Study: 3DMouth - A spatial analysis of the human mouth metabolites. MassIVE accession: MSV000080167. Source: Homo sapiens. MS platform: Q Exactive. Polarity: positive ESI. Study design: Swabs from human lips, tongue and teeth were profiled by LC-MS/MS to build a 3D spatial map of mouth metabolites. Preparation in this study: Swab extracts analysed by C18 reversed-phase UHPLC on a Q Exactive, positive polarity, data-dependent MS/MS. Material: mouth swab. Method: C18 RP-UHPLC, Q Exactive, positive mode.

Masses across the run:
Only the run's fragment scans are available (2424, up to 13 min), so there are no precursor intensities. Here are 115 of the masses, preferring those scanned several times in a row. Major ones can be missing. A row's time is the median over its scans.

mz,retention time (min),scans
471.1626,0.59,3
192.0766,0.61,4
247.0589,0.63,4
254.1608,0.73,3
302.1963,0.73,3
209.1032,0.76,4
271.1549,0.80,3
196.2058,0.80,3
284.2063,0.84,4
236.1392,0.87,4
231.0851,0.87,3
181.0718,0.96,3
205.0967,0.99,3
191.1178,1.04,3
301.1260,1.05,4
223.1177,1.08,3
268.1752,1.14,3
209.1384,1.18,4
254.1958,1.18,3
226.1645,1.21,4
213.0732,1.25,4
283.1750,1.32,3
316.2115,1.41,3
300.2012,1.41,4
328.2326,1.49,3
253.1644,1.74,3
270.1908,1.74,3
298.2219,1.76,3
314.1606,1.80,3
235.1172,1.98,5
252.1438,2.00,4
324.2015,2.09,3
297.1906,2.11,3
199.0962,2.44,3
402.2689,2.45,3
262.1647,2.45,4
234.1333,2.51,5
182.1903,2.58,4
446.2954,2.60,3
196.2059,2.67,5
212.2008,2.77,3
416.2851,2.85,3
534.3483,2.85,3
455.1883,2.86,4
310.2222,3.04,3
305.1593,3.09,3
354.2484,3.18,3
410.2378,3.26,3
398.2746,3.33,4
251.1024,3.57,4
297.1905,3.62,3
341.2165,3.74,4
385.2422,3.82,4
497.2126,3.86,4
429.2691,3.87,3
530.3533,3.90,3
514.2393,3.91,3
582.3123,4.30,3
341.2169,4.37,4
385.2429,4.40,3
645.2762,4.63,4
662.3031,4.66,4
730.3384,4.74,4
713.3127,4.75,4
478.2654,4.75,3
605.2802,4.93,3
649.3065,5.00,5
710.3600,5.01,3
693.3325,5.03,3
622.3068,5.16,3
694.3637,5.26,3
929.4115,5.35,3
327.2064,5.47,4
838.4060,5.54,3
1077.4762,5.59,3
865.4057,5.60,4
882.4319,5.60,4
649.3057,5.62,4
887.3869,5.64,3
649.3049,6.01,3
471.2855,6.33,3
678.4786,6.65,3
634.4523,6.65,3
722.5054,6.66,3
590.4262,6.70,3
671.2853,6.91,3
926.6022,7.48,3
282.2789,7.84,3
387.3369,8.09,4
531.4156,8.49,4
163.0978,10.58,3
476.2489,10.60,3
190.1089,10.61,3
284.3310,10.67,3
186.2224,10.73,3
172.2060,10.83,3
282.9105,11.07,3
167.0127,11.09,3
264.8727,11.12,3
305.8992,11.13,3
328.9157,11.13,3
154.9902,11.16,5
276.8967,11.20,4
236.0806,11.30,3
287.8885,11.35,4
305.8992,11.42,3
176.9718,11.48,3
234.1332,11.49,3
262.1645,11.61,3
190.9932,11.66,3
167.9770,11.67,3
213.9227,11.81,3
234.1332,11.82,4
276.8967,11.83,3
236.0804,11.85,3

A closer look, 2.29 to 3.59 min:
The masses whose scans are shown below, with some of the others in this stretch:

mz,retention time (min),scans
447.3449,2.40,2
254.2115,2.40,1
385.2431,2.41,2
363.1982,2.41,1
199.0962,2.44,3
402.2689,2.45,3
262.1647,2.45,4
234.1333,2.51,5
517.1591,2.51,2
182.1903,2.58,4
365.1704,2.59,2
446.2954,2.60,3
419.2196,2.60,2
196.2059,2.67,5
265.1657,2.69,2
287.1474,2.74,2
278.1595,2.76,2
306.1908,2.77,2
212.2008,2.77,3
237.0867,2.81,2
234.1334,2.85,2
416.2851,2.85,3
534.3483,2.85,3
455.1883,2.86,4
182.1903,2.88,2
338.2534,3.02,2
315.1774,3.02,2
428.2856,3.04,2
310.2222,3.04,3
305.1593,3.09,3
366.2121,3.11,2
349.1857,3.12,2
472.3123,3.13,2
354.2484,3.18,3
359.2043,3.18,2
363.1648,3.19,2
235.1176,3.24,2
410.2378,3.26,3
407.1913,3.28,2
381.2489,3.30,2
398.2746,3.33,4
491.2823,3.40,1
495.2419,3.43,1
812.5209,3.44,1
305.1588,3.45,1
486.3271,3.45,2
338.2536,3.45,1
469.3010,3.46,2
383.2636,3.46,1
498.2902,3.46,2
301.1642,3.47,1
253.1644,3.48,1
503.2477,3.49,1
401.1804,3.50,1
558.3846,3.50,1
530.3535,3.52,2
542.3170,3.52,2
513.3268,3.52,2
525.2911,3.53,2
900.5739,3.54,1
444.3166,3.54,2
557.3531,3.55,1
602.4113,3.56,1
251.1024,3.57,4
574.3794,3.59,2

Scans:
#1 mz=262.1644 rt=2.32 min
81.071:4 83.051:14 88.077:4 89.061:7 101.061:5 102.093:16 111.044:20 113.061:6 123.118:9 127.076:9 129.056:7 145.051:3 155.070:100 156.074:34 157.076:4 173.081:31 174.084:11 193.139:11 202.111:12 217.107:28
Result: Tentative composition C12H24NO5+. This scan alone may not settle the call. Some main peaks are unassigned, so the spectrum may be mixed.

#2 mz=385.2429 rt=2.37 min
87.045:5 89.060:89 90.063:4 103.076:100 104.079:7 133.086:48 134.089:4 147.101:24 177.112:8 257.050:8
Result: [M+H]+ of C17H36O9; best candidate, uncertain: COCCOCCOCCOCCOCCOCCOCCOCCO. Confidence 0.53.
Ranked candidates for C17H36O9 [M+H]+: COCCOCCOCCOCCOCCOCCOCCOCCO (53%) | not listed (47%)
Fragment ions: 177.112 = C8H17O4+ | 147.101 = C7H15O3+ | 103.076 = C5H11O2+ | 89.060 = C4H9O2+ | 87.045 = C4H7O2+

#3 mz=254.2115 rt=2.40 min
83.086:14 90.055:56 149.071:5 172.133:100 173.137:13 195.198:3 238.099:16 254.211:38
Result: Tentative composition C15H28NO2+. Confidence 0.55.
Fragment ions: 254.211 = C15H28NO2+ (precursor) | 172.133 = C9H18NO2+ (C6H10 lost) | 90.055 = C3H8NO2+ (C12H20 lost) | 83.086 = C6H11+ (C9H17NO2 lost)

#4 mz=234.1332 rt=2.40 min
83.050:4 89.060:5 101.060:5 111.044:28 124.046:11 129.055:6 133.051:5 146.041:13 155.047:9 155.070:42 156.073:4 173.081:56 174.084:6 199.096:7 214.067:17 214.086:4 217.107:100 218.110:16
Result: [M+NH4]+ of C10H16O5; best candidate, uncertain: Lactone G (AA-DEG), O=C1CCCCC(=O)OCCOCCO1. Confidence 0.58.
Ranked candidates for C10H16O5 [M+NH4]+: Lactone G (AA-DEG), O=C1CCCCC(=O)OCCOCCO1 (58%) | not listed (42%)
Fragment ions: 217.107 = C10H17O5+ (NH3 lost) | 199.096 = C10H15O4+ (H2O + NH3 lost) | 133.051 = C5H9O4+ (C5H11NO lost) | 129.055 = C6H9O3+ (C4H11NO2 lost) | 111.044 = C6H7O2+ | 101.060 = C5H9O2+ (C5H11NO3 lost) | 89.060 = C4H9O2+ (C6H11NO3 lost) | 83.050 = C5H7O+ (C5H13NO4 lost)

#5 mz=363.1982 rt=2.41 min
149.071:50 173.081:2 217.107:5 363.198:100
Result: Ion formula C15H32NaO8+; adduct and structure open. This ion alone may not settle the call.

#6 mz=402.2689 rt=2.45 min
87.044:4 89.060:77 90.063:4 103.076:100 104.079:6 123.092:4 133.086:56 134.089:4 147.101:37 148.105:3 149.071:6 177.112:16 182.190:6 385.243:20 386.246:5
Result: Elutes with scan 2, and together they fit one molecule, C17H36O9, as [M+H]+ there and [M+NH4]+ here. [M+NH4]+ of C17H36O9, probably COCCOCCOCCOCCOCCOCCOCCOCCO. Confidence 0.77.
Ranked candidates for C17H36O9 [M+NH4]+: COCCOCCOCCOCCOCCOCCOCCOCCO (77%) | not listed (23%)
Fragment ions: 385.243 = C17H37O9+ (NH3 lost) | 182.190 = C12H24N+ | 177.112 = C8H17O4+ | 147.101 = C7H15O3+ (*CCOCCOCCOC) | 103.076 = C5H11O2+ (*CCOCCOC) | 89.060 = C4H9O2+

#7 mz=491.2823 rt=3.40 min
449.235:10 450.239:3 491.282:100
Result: [M+Na]+ of C22H44O10; best candidate, uncertain: C=CCOCCOCCOCCOCCOCCOCCOCCOCCOCCOC. This ion alone may not settle the call. Confidence 0.56.
Fragment ions: 491.282 = C22H44NaO10+ (precursor) | 449.235 = C19H38NaO10+ (C3H6 lost)

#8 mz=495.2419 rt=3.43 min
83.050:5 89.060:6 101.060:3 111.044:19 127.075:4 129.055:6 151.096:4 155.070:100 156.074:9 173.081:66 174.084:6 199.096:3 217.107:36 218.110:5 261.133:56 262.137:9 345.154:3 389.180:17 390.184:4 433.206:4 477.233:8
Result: Tentative composition C22H39O12+. This ion alone may not settle the call. Confidence 0.69.
Fragment ions: 477.233 = C22H37O11+ (H2O lost) | 433.206 = C20H33O10+ (C2H6O2 lost) | 389.180 = C18H29O9+ (C4H10O3 lost) | 261.133 = C12H21O6+ | 217.107 = C10H17O5+ | 151.096 = C6H15O4+ | 129.055 = C6H9O3+ | 111.044 = C6H7O2+ | 89.060 = C4H9O2+ | 83.050 = C5H7O+

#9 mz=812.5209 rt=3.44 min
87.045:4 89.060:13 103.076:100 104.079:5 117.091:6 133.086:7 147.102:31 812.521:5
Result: [M+NH4]+ of C36H74O18; best candidate, uncertain: COCCOCCOCCOCCOCCOCCOCCOCCOCCOCCOCCOCCOCCOCCOCCOCCOCCOC. Confidence 0.58.
Ranked candidates for C36H74O18 [M+NH4]+: COCCOCCOCCOCCOCCOCCOCCOCCOCCOCCOCCOCCOCCOCCOCCOCCOCCOC (58%) | COCCOCCOCCOCCOCCOCC(COCCOCCOCCOCCOCCOC)OCCOCCOCCOCCOCCOC (5%) | not listed (37%)
Fragment ions: 812.521 = C36H78NO18+ (precursor) | 147.102 = C7H15O3+ | 117.091 = C6H13O2+ | 103.076 = C5H11O2+ | 89.060 = C4H9O2+

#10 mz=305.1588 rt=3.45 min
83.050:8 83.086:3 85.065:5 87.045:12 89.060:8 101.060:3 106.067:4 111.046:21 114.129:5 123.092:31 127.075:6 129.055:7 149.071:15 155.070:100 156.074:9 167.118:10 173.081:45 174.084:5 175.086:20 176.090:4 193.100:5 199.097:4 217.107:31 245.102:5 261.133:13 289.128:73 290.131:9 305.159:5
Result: Ion C14H25O7+, likely [M+H]+ of C14H24O7; structure open. This scan alone may not settle the call. Confidence 0.76.
Ranked candidates: 1,4,7,10,13-pentaoxacyclononadecane-14,19-dione, O=C1CCCCC(=O)OCCOCCOCCOCCO1 as [M+H]+ (30%) | bis[2-(2-hydroxyethoxy)ethyl] hexanedioate, O=C(CCCCC(=O)OCCOCCO)OCCOCCO as [M+H-H2O]+ (7%) | not listed (63%)
Fragment ions: 305.159 = C14H25O7+ (precursor) | 289.128 = C13H21O7+ (CH4 lost) | 261.133 = C12H21O6+ (C2H4O lost) | 245.102 = C11H17O6+ (C3H8O lost) | 217.107 = C10H17O5+ (C4H8O2 lost) | 129.055 = C6H9O3+ (C8H16O4 lost) | 127.075 = C7H11O2+ (C7H14O5 lost) | 111.046 = C6H7O2+ (C8H18O5 lost) | 89.060 = C4H9O2+ | 87.045 = C4H7O2+ | 85.065 = C5H9O+ | 83.050 = C5H7O+

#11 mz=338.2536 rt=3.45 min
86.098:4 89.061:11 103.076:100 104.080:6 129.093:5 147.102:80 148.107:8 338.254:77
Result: Tentative composition C16H36NO6+. Confidence 0.57.
Fragment ions: 338.254 = C16H36NO6+ (precursor) | 147.102 = C7H15O3+ (C9H21NO3 lost) | 129.093 = C7H13O2+ | 103.076 = C5H11O2+ | 89.061 = C4H9O2+ | 86.098 = C5H12N+

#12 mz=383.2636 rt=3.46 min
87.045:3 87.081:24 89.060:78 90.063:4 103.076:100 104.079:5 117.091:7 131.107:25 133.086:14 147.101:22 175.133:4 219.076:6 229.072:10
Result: [M+H]+ of C18H38O8; best candidate, uncertain: CCCOCCOCCOCCOCCOCCOCCOCCOC. Confidence 0.52.
Ranked candidates for C18H38O8 [M+H]+: CCCOCCOCCOCCOCCOCCOCCOCCOC (52%) | COCCOCCOCCOCCOCCOCCOCCOC(C)C (13%) | not listed (35%)
Fragment ions: 175.133 = C9H19O3+ | 147.101 = C7H15O3+ | 131.107 = C7H15O2+ | 117.091 = C6H13O2+ | 103.076 = C5H11O2+ | 89.060 = C4H9O2+ | 87.081 = C5H11O+

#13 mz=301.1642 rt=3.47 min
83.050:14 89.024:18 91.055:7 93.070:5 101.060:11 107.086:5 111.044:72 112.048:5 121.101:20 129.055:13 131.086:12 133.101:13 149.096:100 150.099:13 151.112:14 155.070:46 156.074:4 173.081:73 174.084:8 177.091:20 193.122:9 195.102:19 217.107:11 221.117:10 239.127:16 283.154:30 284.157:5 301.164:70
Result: Tentative composition C15H25O6+. Confidence 0.60.
Fragment ions: 301.164 = C15H25O6+ (precursor) | 283.154 = C15H23O5+ (H2O lost) | 239.127 = C13H19O4+ (C2H6O2 lost) | 221.117 = C13H17O3+ | 217.107 = C10H17O5+ (C5H8O lost) | 195.102 = C11H15O3+ (C4H10O3 lost) | 193.122 = C12H17O2+ (C3H8O4 lost) | 151.112 = C10H15O+ (C5H10O5 lost) | 149.096 = C10H13O+ (C5H12O5 lost) | 131.086 = C10H11+ | 129.055 = C6H9O3+ (C9H16O3 lost) | 121.101 = C9H13+ (C6H12O6 lost) | 111.044 = C6H7O2+ (C9H18O4 lost) | 107.086 = C8H11+ (C7H14O6 lost) | 101.060 = C5H9O2+ | 93.070 = C7H9+ | 91.055 = C7H7+ | 89.024 = C3H5O3+ | 83.050 = C5H7O+

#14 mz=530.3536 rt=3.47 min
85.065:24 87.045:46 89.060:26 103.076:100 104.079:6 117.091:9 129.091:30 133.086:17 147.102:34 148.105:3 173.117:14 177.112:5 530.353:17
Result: [M+NH4]+ of C24H48O11; best candidate, uncertain: C=CCOCCOCCOCCOCCOCCOCCOCCOCCOCCOCCOC. Confidence 0.52.
Ranked candidates for C24H48O11 [M+NH4]+: C=CCOCCOCCOCCOCCOCCOCCOCCOCCOCCOCCOC (52%) | C=COCCCOCCOCCOCCOCCOCCOCCOCCOCCOCCOC (3%) | not listed (45%)
Fragment ions: 530.353 = C24H52NO11+ (precursor) | 177.112 = C8H17O4+ | 173.117 = C9H17O3+ | 147.102 = C7H15O3+ | 129.091 = C7H13O2+ | 117.091 = C6H13O2+ | 103.076 = C5H11O2+ | 89.060 = C4H9O2+ | 87.045 = C4H7O2+ | 85.065 = C5H9O+

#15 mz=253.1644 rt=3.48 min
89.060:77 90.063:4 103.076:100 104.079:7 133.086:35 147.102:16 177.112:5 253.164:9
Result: [M+H]+ of C11H24O6; probably 2,5,8,11,14-Pentaoxahexadecan-16-ol, COCCOCCOCCOCCOCCO or a near isomer. Confidence 0.84. Likely class: Organooxygen compounds.
Ranked candidates for C11H24O6 [M+H]+: 2,5,8,11,14-Pentaoxahexadecan-16-ol, COCCOCCOCCOCCOCCO (48%) | not listed (52%)
Fragment ions: 253.164 = C11H25O6+ (precursor) | 177.112 = C8H17O4+ (C3H8O2 lost) | 147.102 = C7H15O3+ (C4H10O3 lost) | 103.076 = C5H11O2+ (C6H14O4 lost) | 89.060 = C4H9O2+ (C7H16O4 lost)

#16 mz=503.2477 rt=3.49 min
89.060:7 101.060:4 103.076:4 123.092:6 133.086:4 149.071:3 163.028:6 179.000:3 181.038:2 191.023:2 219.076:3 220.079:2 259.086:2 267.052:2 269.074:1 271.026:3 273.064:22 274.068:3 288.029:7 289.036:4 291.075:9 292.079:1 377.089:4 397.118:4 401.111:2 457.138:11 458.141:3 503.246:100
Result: Ion C22H40NaO11+, likely [M+Na]+ of C22H40O11; structure open. This ion alone may not settle the call. Confidence 0.82.
Fragment ions: 503.246 = C22H40NaO11+ (precursor) | 291.075 = C11H15O9+ | 273.064 = C11H13O8+ | 267.052 = C12H11O7+ | 103.076 = C5H11O2+ | 101.060 = C5H9O2+ | 89.060 = C4H9O2+

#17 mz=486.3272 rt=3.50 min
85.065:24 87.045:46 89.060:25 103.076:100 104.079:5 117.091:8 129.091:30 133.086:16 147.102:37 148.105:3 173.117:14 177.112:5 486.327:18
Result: Appears at about the same time as scan 7, and together they fit one molecule, C22H44O10, as [M+Na]+ there and [M+NH4]+ here. [M+NH4]+ of C22H44O10; best candidate, uncertain: C=CCOCCOCCOCCOCCOCCOCCOCCOCCOCCOC. Confidence 0.61.
Ranked candidates for C22H44O10 [M+NH4]+: C=CCOCCOCCOCCOCCOCCOCCOCCOCCOCCOC (61%) | not listed (39%)
Fragment ions: 486.327 = C22H48NO10+ (precursor) | 177.112 = C8H17O4+ | 173.117 = C9H17O3+ | 147.102 = C7H15O3+ | 129.091 = C7H13O2+ | 117.091 = C6H13O2+ | 103.076 = C5H11O2+ | 89.060 = C4H9O2+ | 87.045 = C4H7O2+ | 85.065 = C5H9O+

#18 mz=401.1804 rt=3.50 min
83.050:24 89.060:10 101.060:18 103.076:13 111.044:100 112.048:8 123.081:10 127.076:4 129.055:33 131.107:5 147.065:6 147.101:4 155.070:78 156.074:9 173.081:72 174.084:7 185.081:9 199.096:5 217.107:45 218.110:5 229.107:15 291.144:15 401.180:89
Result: Likely magnesium adduct ion: MgC13H33N2O8S+. Confidence 0.63.

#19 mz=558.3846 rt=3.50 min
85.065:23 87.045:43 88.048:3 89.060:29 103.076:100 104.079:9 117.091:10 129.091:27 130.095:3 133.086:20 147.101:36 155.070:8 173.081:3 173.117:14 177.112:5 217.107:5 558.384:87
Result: Ion C26H56NO11+, likely [M+NH4]+ of C26H52O11; structure open. This scan alone may not settle the call. Confidence 0.75.
Ranked candidates: COCCOCCOCCOCCOCCOCCOCCOCCOCCCCC(=O)OC(C)(C)C as [M+NH4]+ (in silico) (6%) | CCCNCCOCCOCCOCCOCCOCCOCCOCCOCCOCCOCCOC as [M+H]+ (5%) | not listed (89%)
Fragment ions: 558.384 = C26H56NO11+ (precursor) | 217.107 = C10H17O5+ | 177.112 = C8H17O4+ | 173.117 = C9H17O3+ | 147.101 = C7H15O3+ | 129.091 = C7H13O2+ | 117.091 = C6H13O2+ | 103.076 = C5H11O2+ | 89.060 = C4H9O2+ | 87.045 = C4H7O2+ | 85.065 = C5H9O+

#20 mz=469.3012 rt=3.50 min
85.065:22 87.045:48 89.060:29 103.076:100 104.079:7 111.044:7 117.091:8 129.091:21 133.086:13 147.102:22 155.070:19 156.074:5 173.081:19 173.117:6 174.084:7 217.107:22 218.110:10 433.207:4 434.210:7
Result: Elutes with scan 7, and together they fit one molecule, C22H44O10, as [M+Na]+ there and [M+H]+ here. So this ion is probably C22H45O10+.
Fragment ions: 217.107 = C10H17O5+ | 173.117 = C9H17O3+ | 147.102 = C7H15O3+ | 129.091 = C7H13O2+ | 117.091 = C6H13O2+ | 111.044 = C6H7O2+ | 103.076 = C5H11O2+ | 89.060 = C4H9O2+ | 87.045 = C4H7O2+ | 85.065 = C5H9O+

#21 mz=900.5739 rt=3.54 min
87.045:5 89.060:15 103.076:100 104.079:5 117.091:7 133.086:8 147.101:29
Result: Ion C40H86NO20+, likely [M+NH4]+ of C40H82O20; structure open. Confidence 0.80.
Ranked candidates for C40H82O20 [M+NH4]+: COCCOCCOCCOCCOCCOCCOCCOCCOCCOCCOCCOCCOCCOCCOCCOCCOCCOCCOCCOC (in silico) (17%) | not listed (83%)
Fragment ions: 147.101 = C7H15O3+ | 117.091 = C6H13O2+ | 103.076 = C5H11O2+ | 89.060 = C4H9O2+ | 87.045 = C4H7O2+

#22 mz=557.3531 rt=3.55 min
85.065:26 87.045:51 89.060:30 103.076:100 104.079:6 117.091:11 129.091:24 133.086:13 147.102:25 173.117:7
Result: [M+H]+ of C26H52O12; best candidate, uncertain: C=CCOCCOCCOCCOCCOCCOCCOCCOCCOCCOCCOCCOC. Confidence 0.61.
Ranked candidates for C26H52O12 [M+H]+: C=CCOCCOCCOCCOCCOCCOCCOCCOCCOCCOCCOCCOC (61%) | COCCOCCOCCOCCOCCOCCOCCOCCOCCOCCOC1CCCCO1 (6%) | C=COCCCOCCOCCOCCOCCOCCOCCOCCOCCOCCOCCOC (3%) | not listed (30%)
Fragment ions: 173.117 = C9H17O3+ | 147.102 = C7H15O3+ | 129.091 = C7H13O2+ | 117.091 = C6H13O2+ | 103.076 = C5H11O2+ | 89.060 = C4H9O2+ | 87.045 = C4H7O2+ | 85.065 = C5H9O+

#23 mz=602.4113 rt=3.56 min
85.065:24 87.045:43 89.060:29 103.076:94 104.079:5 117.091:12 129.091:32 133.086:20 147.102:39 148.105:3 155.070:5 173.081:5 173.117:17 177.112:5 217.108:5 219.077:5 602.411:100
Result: Tentative composition C28H60NO12+. Confidence 0.60.
Ranked candidates for C28H56O12 [M+NH4]+: C=CCOCCOCCOCCOCCOCCOCCOCCOCCOCCOCCOCCOC(C)C (11%) | not listed (89%)
Fragment ions: 602.411 = C28H60NO12+ (precursor) | 217.108 = C10H17O5+ | 177.112 = C8H17O4+ | 173.117 = C9H17O3+ | 147.102 = C7H15O3+ | 129.091 = C7H13O2+ | 117.091 = C6H13O2+ | 103.076 = C5H11O2+ | 89.060 = C4H9O2+ | 87.045 = C4H7O2+ | 85.065 = C5H9O+

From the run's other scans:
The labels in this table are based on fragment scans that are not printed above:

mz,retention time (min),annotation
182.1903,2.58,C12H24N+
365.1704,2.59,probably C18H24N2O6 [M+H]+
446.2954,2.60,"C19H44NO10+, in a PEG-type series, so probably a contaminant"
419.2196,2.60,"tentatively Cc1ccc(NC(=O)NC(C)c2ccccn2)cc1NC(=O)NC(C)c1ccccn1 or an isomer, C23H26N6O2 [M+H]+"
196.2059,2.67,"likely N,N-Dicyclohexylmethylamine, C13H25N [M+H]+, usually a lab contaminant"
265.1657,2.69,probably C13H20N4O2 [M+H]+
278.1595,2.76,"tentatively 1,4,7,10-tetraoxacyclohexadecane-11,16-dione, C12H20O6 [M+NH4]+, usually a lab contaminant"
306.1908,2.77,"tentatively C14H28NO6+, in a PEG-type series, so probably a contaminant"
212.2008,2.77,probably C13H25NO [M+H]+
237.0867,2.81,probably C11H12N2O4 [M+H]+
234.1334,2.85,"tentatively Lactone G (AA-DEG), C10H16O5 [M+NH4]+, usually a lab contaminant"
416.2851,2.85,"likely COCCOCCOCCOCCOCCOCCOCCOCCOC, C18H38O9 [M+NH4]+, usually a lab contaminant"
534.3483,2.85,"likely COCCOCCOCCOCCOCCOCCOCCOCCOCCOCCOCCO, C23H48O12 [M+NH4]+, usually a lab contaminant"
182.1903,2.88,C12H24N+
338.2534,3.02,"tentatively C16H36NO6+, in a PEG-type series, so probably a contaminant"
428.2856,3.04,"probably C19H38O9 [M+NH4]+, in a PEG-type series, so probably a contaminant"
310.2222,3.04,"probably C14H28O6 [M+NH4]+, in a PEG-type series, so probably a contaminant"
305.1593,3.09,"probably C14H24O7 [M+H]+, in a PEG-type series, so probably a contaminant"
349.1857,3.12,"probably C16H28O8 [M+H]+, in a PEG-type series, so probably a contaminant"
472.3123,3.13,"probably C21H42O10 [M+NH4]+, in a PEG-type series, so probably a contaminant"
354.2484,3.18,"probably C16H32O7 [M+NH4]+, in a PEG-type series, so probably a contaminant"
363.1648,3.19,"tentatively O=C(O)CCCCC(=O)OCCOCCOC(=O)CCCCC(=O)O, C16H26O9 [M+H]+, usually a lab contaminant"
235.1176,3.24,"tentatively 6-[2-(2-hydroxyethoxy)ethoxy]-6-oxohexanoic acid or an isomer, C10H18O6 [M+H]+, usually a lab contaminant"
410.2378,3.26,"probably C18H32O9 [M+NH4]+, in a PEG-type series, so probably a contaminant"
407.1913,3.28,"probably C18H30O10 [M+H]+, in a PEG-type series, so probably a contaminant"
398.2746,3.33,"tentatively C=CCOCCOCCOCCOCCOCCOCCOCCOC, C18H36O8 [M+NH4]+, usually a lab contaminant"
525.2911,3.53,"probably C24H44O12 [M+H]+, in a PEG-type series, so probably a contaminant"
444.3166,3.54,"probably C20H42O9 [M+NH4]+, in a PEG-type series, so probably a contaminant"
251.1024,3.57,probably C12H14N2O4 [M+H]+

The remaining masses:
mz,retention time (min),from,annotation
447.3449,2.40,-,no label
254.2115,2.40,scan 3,tentatively C15H28NO2+
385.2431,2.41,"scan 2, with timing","probably [M+H]+ of the molecule that gives 402.2689 (likely COCCOCCOCCOCCOCCOCCOCCOCCO), usually a lab contaminant"
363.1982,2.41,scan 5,probably C15H32NaO8+
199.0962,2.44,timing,"probably [M+H-H2O]+ of the molecule that gives 234.1333 (tentatively Lactone G (AA-DEG)), usually a lab contaminant"
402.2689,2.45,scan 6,"likely COCCOCCOCCOCCOCCOCCOCCOCCO, C17H36O9 [M+NH4]+, usually a lab contaminant"
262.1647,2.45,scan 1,"tentatively C12H24NO5+ (the spectrum may be mixed), in a PEG-type series, so probably a contaminant"
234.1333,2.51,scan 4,"tentatively Lactone G (AA-DEG), C10H16O5 [M+NH4]+, usually a lab contaminant"
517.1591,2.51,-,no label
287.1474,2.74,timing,probably [M+Na]+ of the molecule that gives 265.1657 (C13H20N4O2)
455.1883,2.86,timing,"probably [2M+Na]+ of the molecule that gives 234.1334 (tentatively Lactone G (AA-DEG)), usually a lab contaminant"
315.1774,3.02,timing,"probably [M+Na]+ of the molecule that gives 310.2222 (C14H28O6), in a PEG-type series, so probably a contaminant"
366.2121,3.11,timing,"probably [M+NH4]+ of the molecule that gives 349.1857 (C16H28O8), in a PEG-type series, so probably a contaminant"
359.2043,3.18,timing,"probably [M+Na]+ of the molecule that gives 354.2484 (C16H32O7), in a PEG-type series, so probably a contaminant"
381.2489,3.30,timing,"probably [M+H]+ of the molecule that gives 398.2746 (tentatively C=CCOCCOCCOCCOCCOCCOCCOCCOC), usually a lab contaminant"
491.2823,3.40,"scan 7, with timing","probably [M+Na]+ of the molecule that gives 486.3271 (tentatively C=CCOCCOCCOCCOCCOCCOCCOCCOCCOCCOC), usually a lab contaminant"
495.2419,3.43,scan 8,"tentatively C22H39O12+, in a PEG-type series, so probably a contaminant"
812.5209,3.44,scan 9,"tentatively COCCOCCOCCOCCOCCOCCOCCOCCOCCOCCOCCOCCOCCOCCOCCOCCOCCOC, C36H74O18 [M+NH4]+, usually a lab contaminant"
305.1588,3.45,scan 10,"probably C14H24O7 [M+H]+, in a PEG-type series, so probably a contaminant"
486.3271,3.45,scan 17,"tentatively C=CCOCCOCCOCCOCCOCCOCCOCCOCCOCCOC, C22H44O10 [M+NH4]+, usually a lab contaminant"
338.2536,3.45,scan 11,"tentatively C16H36NO6+, in a PEG-type series, so probably a contaminant"
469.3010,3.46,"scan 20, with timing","probably [M+H]+ of the molecule that gives 486.3271 (tentatively C=CCOCCOCCOCCOCCOCCOCCOCCOCCOCCOC), usually a lab contaminant"
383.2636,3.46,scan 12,"tentatively CCCOCCOCCOCCOCCOCCOCCOCCOC, C18H38O8 [M+H]+, usually a lab contaminant"
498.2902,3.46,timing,probably [M+NH4]+ of the molecule that gives 503.2477 (C22H40O11)
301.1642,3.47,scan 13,tentatively C15H25O6+
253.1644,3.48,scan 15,"likely 2,5,8,11,14-Pentaoxahexadecan-16-ol or an isomer, C11H24O6 [M+H]+, usually a lab contaminant"
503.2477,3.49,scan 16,probably C22H40O11 [M+Na]+
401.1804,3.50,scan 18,probably a magnesium adduct ion
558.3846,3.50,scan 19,"probably C26H52O11 [M+NH4]+, in a PEG-type series, so probably a contaminant"
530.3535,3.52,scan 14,"tentatively C=CCOCCOCCOCCOCCOCCOCCOCCOCCOCCOCCOC, C24H48O11 [M+NH4]+, usually a lab contaminant"
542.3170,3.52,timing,"probably [M+NH4]+ of the molecule that gives 525.2911 (C24H44O12), in a PEG-type series, so probably a contaminant"
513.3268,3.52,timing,"probably [M+H]+ of the molecule that gives 530.3535 (tentatively C=CCOCCOCCOCCOCCOCCOCCOCCOCCOCCOCCOC), usually a lab contaminant"
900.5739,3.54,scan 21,probably C40H82O20 [M+NH4]+
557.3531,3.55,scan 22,"tentatively C=CCOCCOCCOCCOCCOCCOCCOCCOCCOCCOCCOCCOC, C26H52O12 [M+H]+, usually a lab contaminant"
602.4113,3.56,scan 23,"tentatively C28H60NO12+, in a PEG-type series, so probably a contaminant"
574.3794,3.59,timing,"probably [M+NH4]+ of the molecule that gives 557.3531 (tentatively C=CCOCCOCCOCCOCCOCCOCCOCCOCCOCCOCCOCCOC), usually a lab contaminant"

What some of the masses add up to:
- At 2.45 min, 2 masses probably come from one molecule, likely COCCOCCOCCOCCOCCOCCOCCOCCO (C17H36O9), usually a lab contaminant: 402.2689 [M+NH4]+ and 385.2431 [M+H]+.
- At 2.51 min, 2 masses probably come from one molecule, tentatively Lactone G (AA-DEG) (C10H16O5), usually a lab contaminant: 234.1333 [M+NH4]+ and 199.0962 [M+H-H2O]+.
- At 2.69 min, 2 masses probably come from one molecule, C13H20N4O2: 265.1657 [M+H]+ and 287.1474 [M+Na]+.
- At 2.85 min, 2 masses probably come from one molecule, tentatively Lactone G (AA-DEG) (C10H16O5), usually a lab contaminant: 234.1334 [M+NH4]+ and 455.1883 [2M+Na]+.
- At 3.04 min, 2 masses probably come from one molecule, C14H28O6, in a PEG-type series, so probably a contaminant: 310.2222 [M+NH4]+ and 315.1774 [M+Na]+.
- At 3.12 min, 2 masses probably come from one molecule, C16H28O8, in a PEG-type series, so probably a contaminant: 349.1857 [M+H]+ and 366.2121 [M+NH4]+.
- At 3.18 min, 2 masses probably come from one molecule, C16H32O7, in a PEG-type series, so probably a contaminant: 354.2484 [M+NH4]+ and 359.2043 [M+Na]+.
- At 3.33 min, 2 masses probably come from one molecule, tentatively C=CCOCCOCCOCCOCCOCCOCCOCCOC (C18H36O8), usually a lab contaminant: 398.2746 [M+NH4]+ and 381.2489 [M+H]+.
- At 3.45 min, 3 masses probably come from one molecule, tentatively C=CCOCCOCCOCCOCCOCCOCCOCCOCCOCCOC (C22H44O10), usually a lab contaminant: 486.3271 [M+NH4]+, 469.3010 [M+H]+ and 491.2823 [M+Na]+.
- At 3.49 min, 2 masses probably come from one molecule, C22H40O11: 503.2477 [M+Na]+ and 498.2902 [M+NH4]+.
- At 3.52 min, 2 masses probably come from one molecule, tentatively C=CCOCCOCCOCCOCCOCCOCCOCCOCCOCCOCCOC (C24H48O11), usually a lab contaminant: 530.3535 [M+NH4]+ and 513.3268 [M+H]+.
- At 3.53 min, 2 masses probably come from one molecule, C24H44O12, in a PEG-type series, so probably a contaminant: 525.2911 [M+H]+ and 542.3170 [M+NH4]+.
- At 3.55 min, 2 masses probably come from one molecule, tentatively C=CCOCCOCCOCCOCCOCCOCCOCCOCCOCCOCCOCCOC (C26H52O12), usually a lab contaminant: 557.3531 [M+H]+ and 574.3794 [M+NH4]+.